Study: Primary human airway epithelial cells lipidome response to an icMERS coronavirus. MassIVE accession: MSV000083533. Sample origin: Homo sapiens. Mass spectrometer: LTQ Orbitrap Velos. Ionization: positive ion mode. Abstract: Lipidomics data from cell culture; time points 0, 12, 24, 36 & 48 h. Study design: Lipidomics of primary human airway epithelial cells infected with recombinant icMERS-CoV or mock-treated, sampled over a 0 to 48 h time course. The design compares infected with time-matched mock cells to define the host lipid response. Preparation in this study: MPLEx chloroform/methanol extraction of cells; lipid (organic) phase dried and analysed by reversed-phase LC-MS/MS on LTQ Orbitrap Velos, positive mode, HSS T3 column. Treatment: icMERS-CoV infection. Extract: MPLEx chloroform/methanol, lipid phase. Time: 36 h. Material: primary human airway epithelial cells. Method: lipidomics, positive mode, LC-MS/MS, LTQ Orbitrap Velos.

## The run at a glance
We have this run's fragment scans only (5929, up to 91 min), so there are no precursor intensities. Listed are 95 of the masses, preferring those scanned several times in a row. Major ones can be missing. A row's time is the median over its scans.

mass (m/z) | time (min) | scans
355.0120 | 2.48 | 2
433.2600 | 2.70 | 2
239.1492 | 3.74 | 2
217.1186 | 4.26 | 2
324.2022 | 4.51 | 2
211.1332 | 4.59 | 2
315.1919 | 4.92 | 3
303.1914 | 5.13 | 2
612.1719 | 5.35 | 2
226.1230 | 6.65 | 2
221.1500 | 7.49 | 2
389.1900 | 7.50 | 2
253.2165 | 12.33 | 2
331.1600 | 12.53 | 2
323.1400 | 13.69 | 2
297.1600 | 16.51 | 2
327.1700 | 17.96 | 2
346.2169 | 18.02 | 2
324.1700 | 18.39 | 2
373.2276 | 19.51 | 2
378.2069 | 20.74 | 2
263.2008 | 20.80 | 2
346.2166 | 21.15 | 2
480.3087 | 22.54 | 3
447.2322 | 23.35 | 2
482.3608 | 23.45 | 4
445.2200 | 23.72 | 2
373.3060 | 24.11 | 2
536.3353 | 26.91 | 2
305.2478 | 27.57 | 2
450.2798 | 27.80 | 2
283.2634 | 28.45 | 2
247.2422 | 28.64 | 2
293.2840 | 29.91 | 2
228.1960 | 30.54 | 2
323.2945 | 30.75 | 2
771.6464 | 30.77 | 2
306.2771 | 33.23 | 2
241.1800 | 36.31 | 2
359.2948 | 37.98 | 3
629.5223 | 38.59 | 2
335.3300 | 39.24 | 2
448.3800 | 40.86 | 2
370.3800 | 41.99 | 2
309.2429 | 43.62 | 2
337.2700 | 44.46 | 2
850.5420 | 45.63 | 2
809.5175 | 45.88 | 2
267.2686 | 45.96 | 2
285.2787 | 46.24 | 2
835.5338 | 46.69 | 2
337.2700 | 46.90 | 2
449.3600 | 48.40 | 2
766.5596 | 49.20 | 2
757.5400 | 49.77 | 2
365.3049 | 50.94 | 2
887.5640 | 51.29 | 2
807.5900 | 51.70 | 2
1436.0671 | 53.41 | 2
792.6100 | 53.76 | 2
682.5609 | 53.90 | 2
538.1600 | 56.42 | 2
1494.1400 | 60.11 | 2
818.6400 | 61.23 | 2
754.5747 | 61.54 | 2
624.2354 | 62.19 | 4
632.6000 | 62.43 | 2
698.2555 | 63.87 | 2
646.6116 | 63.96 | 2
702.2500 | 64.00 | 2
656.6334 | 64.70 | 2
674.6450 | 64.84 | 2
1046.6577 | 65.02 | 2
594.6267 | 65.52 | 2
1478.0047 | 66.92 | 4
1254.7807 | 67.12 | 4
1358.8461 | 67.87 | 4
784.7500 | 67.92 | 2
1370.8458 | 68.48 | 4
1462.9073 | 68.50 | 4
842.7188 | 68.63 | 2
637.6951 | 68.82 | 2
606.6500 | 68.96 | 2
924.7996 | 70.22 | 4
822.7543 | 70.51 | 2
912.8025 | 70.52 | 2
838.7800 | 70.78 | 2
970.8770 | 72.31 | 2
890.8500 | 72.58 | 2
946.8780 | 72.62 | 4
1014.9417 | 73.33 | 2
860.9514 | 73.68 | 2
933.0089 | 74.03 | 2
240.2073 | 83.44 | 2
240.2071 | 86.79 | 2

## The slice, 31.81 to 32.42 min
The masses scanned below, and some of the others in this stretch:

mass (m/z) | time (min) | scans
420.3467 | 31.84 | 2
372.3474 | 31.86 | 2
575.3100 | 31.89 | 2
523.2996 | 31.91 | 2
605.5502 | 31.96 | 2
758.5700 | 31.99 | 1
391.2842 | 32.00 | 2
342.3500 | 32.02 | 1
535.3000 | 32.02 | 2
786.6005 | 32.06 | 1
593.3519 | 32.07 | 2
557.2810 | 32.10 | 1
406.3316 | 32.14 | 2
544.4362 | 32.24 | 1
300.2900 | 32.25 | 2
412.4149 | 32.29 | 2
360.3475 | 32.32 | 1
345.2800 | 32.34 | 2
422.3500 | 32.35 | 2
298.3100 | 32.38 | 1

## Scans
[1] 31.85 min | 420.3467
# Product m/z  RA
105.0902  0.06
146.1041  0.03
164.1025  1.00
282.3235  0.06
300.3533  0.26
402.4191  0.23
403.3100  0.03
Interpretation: Best ion formula, uncertain: C26H46NO3+. Some main peaks are unassigned, so the spectrum may be mixed.

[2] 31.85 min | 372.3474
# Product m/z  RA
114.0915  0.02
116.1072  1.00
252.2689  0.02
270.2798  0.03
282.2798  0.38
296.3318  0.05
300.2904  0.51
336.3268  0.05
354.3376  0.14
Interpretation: Likely formula C22H45NO3 ([M+H]+, ion C22H46NO3+).
Peak formulas, by exact mass:
  116.1072 C6H14NO+
  282.2798 C18H36NO+ loss of C4H10O2
  296.3318 C20H42N+ loss of C2H4O3
  300.2904 C18H38NO2+ loss of C4H8O
  336.3268 C22H42NO+ loss of 2 H2O
  354.3376 C22H44NO2+ loss of H2O

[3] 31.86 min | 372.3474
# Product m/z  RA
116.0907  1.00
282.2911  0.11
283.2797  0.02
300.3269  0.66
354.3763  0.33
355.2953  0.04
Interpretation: Best ion formula, uncertain: C22H46NO3+. Some main peaks are unassigned, so the spectrum may be mixed.

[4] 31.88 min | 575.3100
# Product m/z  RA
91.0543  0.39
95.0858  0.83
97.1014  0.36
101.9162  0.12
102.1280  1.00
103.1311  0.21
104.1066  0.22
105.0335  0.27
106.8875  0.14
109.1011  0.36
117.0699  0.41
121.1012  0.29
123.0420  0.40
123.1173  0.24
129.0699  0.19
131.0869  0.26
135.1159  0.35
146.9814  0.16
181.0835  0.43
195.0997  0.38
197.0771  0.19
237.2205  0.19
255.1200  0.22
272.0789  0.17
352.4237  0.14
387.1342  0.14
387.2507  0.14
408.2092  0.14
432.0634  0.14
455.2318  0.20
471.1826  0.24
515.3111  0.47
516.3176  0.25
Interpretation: Likely formula C34H42N2O6 ([M+H]+, ion C34H43N2O6+).
Candidates for C34H42N2O6 [M+H]+, with the chance of each:
  CC(C)C(CC=CCC(C(=O)N1C(=O)OCC1Cc1ccccc1)C(C)C)C(=O)N1C(=O)OCC1Cc1ccccc1, p=0.38
  other, p=0.62
Peak formulas, by exact mass:
  91.0543 C7H7+
  95.0858 C7H11+
  97.1014 C7H13+
  102.1280 C6H16N+
  104.1066 C5H14NO+
  105.0335 C7H5O+
  109.1011 C8H13+
  117.0699 C9H9+
  121.1012 C9H13+
  123.1173 C9H15+
  129.0699 C10H9+
  197.0771 C5H13N2O6+
  237.2205 C16H29O+
  272.0789 C14H12N2O4+•
  387.1342 C23H19N2O4+ loss of C11H24O2
  387.2507 C19H35N2O6+ loss of C15H8
  408.2092 C29H28O2+•
  455.2318 C29H31N2O3+ loss of C5H12O3

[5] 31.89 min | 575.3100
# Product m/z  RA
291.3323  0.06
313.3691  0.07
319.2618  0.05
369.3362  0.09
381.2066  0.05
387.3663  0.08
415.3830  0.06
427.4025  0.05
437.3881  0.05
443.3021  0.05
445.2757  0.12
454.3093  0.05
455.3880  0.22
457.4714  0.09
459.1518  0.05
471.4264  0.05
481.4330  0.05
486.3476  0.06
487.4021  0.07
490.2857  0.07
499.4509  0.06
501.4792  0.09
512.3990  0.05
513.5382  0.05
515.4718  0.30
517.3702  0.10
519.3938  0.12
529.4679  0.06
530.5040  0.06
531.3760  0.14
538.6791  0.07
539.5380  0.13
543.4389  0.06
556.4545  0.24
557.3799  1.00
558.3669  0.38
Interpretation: Best ion formula, uncertain: C34H43N2O6+. A better scan would help confirm this.

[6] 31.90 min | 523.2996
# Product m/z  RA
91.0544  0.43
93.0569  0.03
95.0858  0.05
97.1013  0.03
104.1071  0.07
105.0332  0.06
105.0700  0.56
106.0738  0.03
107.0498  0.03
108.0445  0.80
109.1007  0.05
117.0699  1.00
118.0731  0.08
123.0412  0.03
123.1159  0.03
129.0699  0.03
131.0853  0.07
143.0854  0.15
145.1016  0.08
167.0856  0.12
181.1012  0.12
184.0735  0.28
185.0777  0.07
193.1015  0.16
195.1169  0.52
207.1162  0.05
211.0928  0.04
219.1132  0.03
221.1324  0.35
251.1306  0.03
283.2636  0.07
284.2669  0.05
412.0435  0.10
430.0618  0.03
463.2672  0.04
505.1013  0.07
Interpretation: Low-mass fragments fit 145.1016 C11H13+, 143.0854 C11H11+, 131.0853 C10H11+, 117.0699 C9H9+, 105.0700 C8H9+, 104.1071 C5H14NO+, 95.0858 C7H11+, 91.0544 C7H7+. No confident formula. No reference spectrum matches.

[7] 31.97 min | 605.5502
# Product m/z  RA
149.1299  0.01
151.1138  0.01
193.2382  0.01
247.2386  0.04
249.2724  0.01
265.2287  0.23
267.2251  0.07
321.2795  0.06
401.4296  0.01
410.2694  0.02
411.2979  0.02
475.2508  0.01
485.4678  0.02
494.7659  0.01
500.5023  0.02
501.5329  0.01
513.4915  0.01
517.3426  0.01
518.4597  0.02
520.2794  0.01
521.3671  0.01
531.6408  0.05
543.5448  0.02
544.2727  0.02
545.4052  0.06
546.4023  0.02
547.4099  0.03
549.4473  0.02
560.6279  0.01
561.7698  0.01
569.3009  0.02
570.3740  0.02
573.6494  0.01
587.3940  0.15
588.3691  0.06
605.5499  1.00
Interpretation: Best ion formula, uncertain: C39H73O4+.

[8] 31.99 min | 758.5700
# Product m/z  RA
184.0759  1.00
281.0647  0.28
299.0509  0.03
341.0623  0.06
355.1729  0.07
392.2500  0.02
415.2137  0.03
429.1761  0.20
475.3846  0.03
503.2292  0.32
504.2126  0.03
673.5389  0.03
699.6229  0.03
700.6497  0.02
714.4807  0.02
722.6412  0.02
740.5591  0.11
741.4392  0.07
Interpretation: Likely formula C42H80NO8P ([M+H]+, ion C42H81NO8P+).
Peak formulas, by exact mass:
  184.0759 C12H10NO+
  740.5591 C42H79NO7P+ loss of H2O

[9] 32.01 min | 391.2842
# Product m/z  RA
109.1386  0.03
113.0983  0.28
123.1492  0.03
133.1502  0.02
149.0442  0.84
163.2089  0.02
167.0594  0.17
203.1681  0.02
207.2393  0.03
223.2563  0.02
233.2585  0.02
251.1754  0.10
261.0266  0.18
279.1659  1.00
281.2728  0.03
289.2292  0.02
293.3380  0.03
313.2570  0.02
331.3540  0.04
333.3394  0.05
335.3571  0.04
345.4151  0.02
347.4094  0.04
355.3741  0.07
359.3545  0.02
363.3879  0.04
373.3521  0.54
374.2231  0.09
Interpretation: Best ion formula, uncertain: C24H39O4+. Some main peaks are unassigned, so the spectrum may be mixed.

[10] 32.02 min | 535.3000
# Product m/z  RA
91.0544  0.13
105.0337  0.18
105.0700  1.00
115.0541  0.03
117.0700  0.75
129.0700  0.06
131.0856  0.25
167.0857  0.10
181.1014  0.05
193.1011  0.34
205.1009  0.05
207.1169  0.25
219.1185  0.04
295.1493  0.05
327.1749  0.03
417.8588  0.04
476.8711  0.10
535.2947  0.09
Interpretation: Low-mass fragments fit 131.0856 C10H11+, 129.0700 C10H9+, 117.0700 C9H9+, 105.0700 C8H9+, 91.0544 C7H7+. Tentative formulas, best first: C28H43N2O8+, score 0.15. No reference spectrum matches.

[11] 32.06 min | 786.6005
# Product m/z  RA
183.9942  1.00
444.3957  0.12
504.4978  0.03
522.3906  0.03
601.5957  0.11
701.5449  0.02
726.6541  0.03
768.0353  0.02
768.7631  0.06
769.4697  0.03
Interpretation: Best ion formula, uncertain: C44H85NO8P+.
Peak formulas, by exact mass:
  601.5957 C41H77O2+ loss of C3H8NO6P

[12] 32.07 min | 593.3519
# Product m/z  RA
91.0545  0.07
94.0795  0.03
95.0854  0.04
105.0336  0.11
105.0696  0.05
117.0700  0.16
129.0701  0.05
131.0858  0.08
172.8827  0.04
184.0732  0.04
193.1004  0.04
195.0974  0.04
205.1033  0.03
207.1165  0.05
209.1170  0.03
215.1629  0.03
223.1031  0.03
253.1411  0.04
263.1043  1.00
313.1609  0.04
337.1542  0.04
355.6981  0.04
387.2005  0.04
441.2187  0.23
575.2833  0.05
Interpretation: Low-mass fragments fit 131.0858 C10H11+, 117.0700 C9H9+, 105.0696 C8H9+, 91.0545 C7H7+. No confident formula. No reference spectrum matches.

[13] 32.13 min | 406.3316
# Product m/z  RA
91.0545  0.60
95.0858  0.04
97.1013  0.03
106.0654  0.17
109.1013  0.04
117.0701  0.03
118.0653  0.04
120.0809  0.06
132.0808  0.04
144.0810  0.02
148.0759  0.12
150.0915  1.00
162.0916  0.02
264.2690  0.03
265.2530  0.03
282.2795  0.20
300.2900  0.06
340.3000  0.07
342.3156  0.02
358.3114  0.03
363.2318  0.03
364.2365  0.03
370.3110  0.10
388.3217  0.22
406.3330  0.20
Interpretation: Likely formula C25H43NO3 ([M+H]+, ion C25H44NO3+).
Candidates for C25H43NO3 [M+H]+, with the chance of each:
  2-(benzylideneamino)octadecane-1,3,4-triol, CCCCCCCCCCCCCCC(O)C(O)C(CO)N=Cc1ccccc1, p=0.21
  N-[(1S,2S)-1,3-dihydroxy-1-phenylpropan-2-yl]hexadecanamide, CCCCCCCCCCCCCCCC(=O)NC(CO)C(O)c1ccccc1, p=0.05
  4-(hydroxymethyl)-2-phenyl-6-tetradecyl-1,3-oxazinan-5-ol, CCCCCCCCCCCCCCC1OC(c2ccccc2)NC(CO)C1O, p=0.04
  other, p=0.70
Peak formulas, by exact mass:
  91.0545 C7H7+
  106.0654 C7H8N+
  120.0809 C8H10N+
  148.0759 C9H10NO+
  150.0915 C9H12NO+
  282.2795 C18H36NO+ loss of C7H8O2
  300.2900 C18H38NO2+ loss of C7H6O
  340.3000 C24H38N+
  370.3110 C25H40NO+ loss of 2 H2O
  388.3217 C25H42NO2+ loss of H2O
  406.3330 C25H44NO3+ (precursor)

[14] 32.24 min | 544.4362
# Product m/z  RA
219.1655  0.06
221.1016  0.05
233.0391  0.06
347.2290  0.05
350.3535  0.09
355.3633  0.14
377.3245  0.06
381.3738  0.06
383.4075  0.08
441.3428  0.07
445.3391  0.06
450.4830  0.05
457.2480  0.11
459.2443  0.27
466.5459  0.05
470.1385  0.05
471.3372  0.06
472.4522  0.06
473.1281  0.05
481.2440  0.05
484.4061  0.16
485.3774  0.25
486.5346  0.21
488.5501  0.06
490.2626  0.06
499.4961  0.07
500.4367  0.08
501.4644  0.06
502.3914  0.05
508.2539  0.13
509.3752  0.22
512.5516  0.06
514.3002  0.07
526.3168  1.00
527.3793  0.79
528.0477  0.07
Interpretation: Best ion formula, uncertain: C34H58NO4+. A better scan would help confirm this. Some main peaks are unassigned, so the spectrum may be mixed.

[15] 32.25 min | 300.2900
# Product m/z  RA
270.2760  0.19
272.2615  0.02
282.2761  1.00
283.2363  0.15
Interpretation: Composition C18H38NO2+; not identified further.

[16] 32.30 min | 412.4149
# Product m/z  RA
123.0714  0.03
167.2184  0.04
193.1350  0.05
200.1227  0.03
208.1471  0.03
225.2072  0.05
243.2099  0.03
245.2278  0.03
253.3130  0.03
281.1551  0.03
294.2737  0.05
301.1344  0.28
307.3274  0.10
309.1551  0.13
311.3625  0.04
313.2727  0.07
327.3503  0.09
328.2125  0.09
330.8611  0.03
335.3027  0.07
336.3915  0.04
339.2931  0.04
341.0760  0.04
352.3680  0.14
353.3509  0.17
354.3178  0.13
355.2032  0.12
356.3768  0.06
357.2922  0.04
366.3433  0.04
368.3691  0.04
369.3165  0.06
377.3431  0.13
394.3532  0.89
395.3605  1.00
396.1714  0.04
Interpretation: Best ion formula, uncertain: C26H54NO2+. A better scan would help confirm this. Some main peaks are unassigned, so the spectrum may be mixed.

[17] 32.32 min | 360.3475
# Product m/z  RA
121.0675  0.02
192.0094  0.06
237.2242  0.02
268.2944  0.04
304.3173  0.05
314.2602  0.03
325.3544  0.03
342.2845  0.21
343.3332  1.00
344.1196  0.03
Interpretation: Best ion formula, uncertain: C21H46NO3+. A better scan would help confirm this.

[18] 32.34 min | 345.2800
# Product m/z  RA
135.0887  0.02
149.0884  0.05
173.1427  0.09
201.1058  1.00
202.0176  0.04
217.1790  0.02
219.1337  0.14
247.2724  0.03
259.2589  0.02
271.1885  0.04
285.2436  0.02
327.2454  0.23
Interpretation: Composition C23H37O2+; not identified further. A better scan would help confirm this. Some main peaks are unassigned, so the spectrum may be mixed.

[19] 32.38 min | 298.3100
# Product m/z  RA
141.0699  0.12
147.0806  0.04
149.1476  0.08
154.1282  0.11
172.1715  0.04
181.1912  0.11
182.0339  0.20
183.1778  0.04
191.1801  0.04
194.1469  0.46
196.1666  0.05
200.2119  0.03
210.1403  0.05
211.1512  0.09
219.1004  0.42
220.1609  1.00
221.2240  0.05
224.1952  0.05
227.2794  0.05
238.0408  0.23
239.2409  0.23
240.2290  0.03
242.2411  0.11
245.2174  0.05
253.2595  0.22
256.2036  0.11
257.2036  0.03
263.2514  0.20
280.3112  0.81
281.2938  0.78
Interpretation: Best ion formula, uncertain: C19H40NO+.

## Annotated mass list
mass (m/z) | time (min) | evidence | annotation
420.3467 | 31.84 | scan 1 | tentatively C26H46NO3+ (the spectrum may be mixed)
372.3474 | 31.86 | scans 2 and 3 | probably C22H45NO3 [M+H]+
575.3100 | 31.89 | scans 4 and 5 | probably C34H42N2O6 [M+H]+
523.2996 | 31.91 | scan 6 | unknown
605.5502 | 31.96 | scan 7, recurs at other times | tentatively C39H73O4+ (perhaps background, or a peak's tail)
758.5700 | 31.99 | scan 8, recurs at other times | probably C42H80NO8P [M+H]+ (perhaps background, or a peak's tail)
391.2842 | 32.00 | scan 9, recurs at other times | tentatively C24H39O4+ (the spectrum may be mixed) (perhaps background, or a peak's tail)
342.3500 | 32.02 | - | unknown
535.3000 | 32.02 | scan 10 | unknown
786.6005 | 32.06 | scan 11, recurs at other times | tentatively C44H85NO8P+ (perhaps background, or a peak's tail)
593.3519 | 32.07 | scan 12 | unknown
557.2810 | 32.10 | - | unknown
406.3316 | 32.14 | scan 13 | probably C25H43NO3 [M+H]+
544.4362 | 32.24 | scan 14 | tentatively C34H58NO4+ (the spectrum may be mixed)
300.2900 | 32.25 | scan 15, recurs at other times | probably C18H38NO2+ (perhaps background, or a peak's tail)
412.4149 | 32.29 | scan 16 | tentatively C26H54NO2+ (the spectrum may be mixed)
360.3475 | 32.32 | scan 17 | tentatively C21H46NO3+
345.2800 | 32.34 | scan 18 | probably C23H37O2+ (the spectrum may be mixed)
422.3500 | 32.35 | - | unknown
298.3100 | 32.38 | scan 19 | tentatively C19H40NO+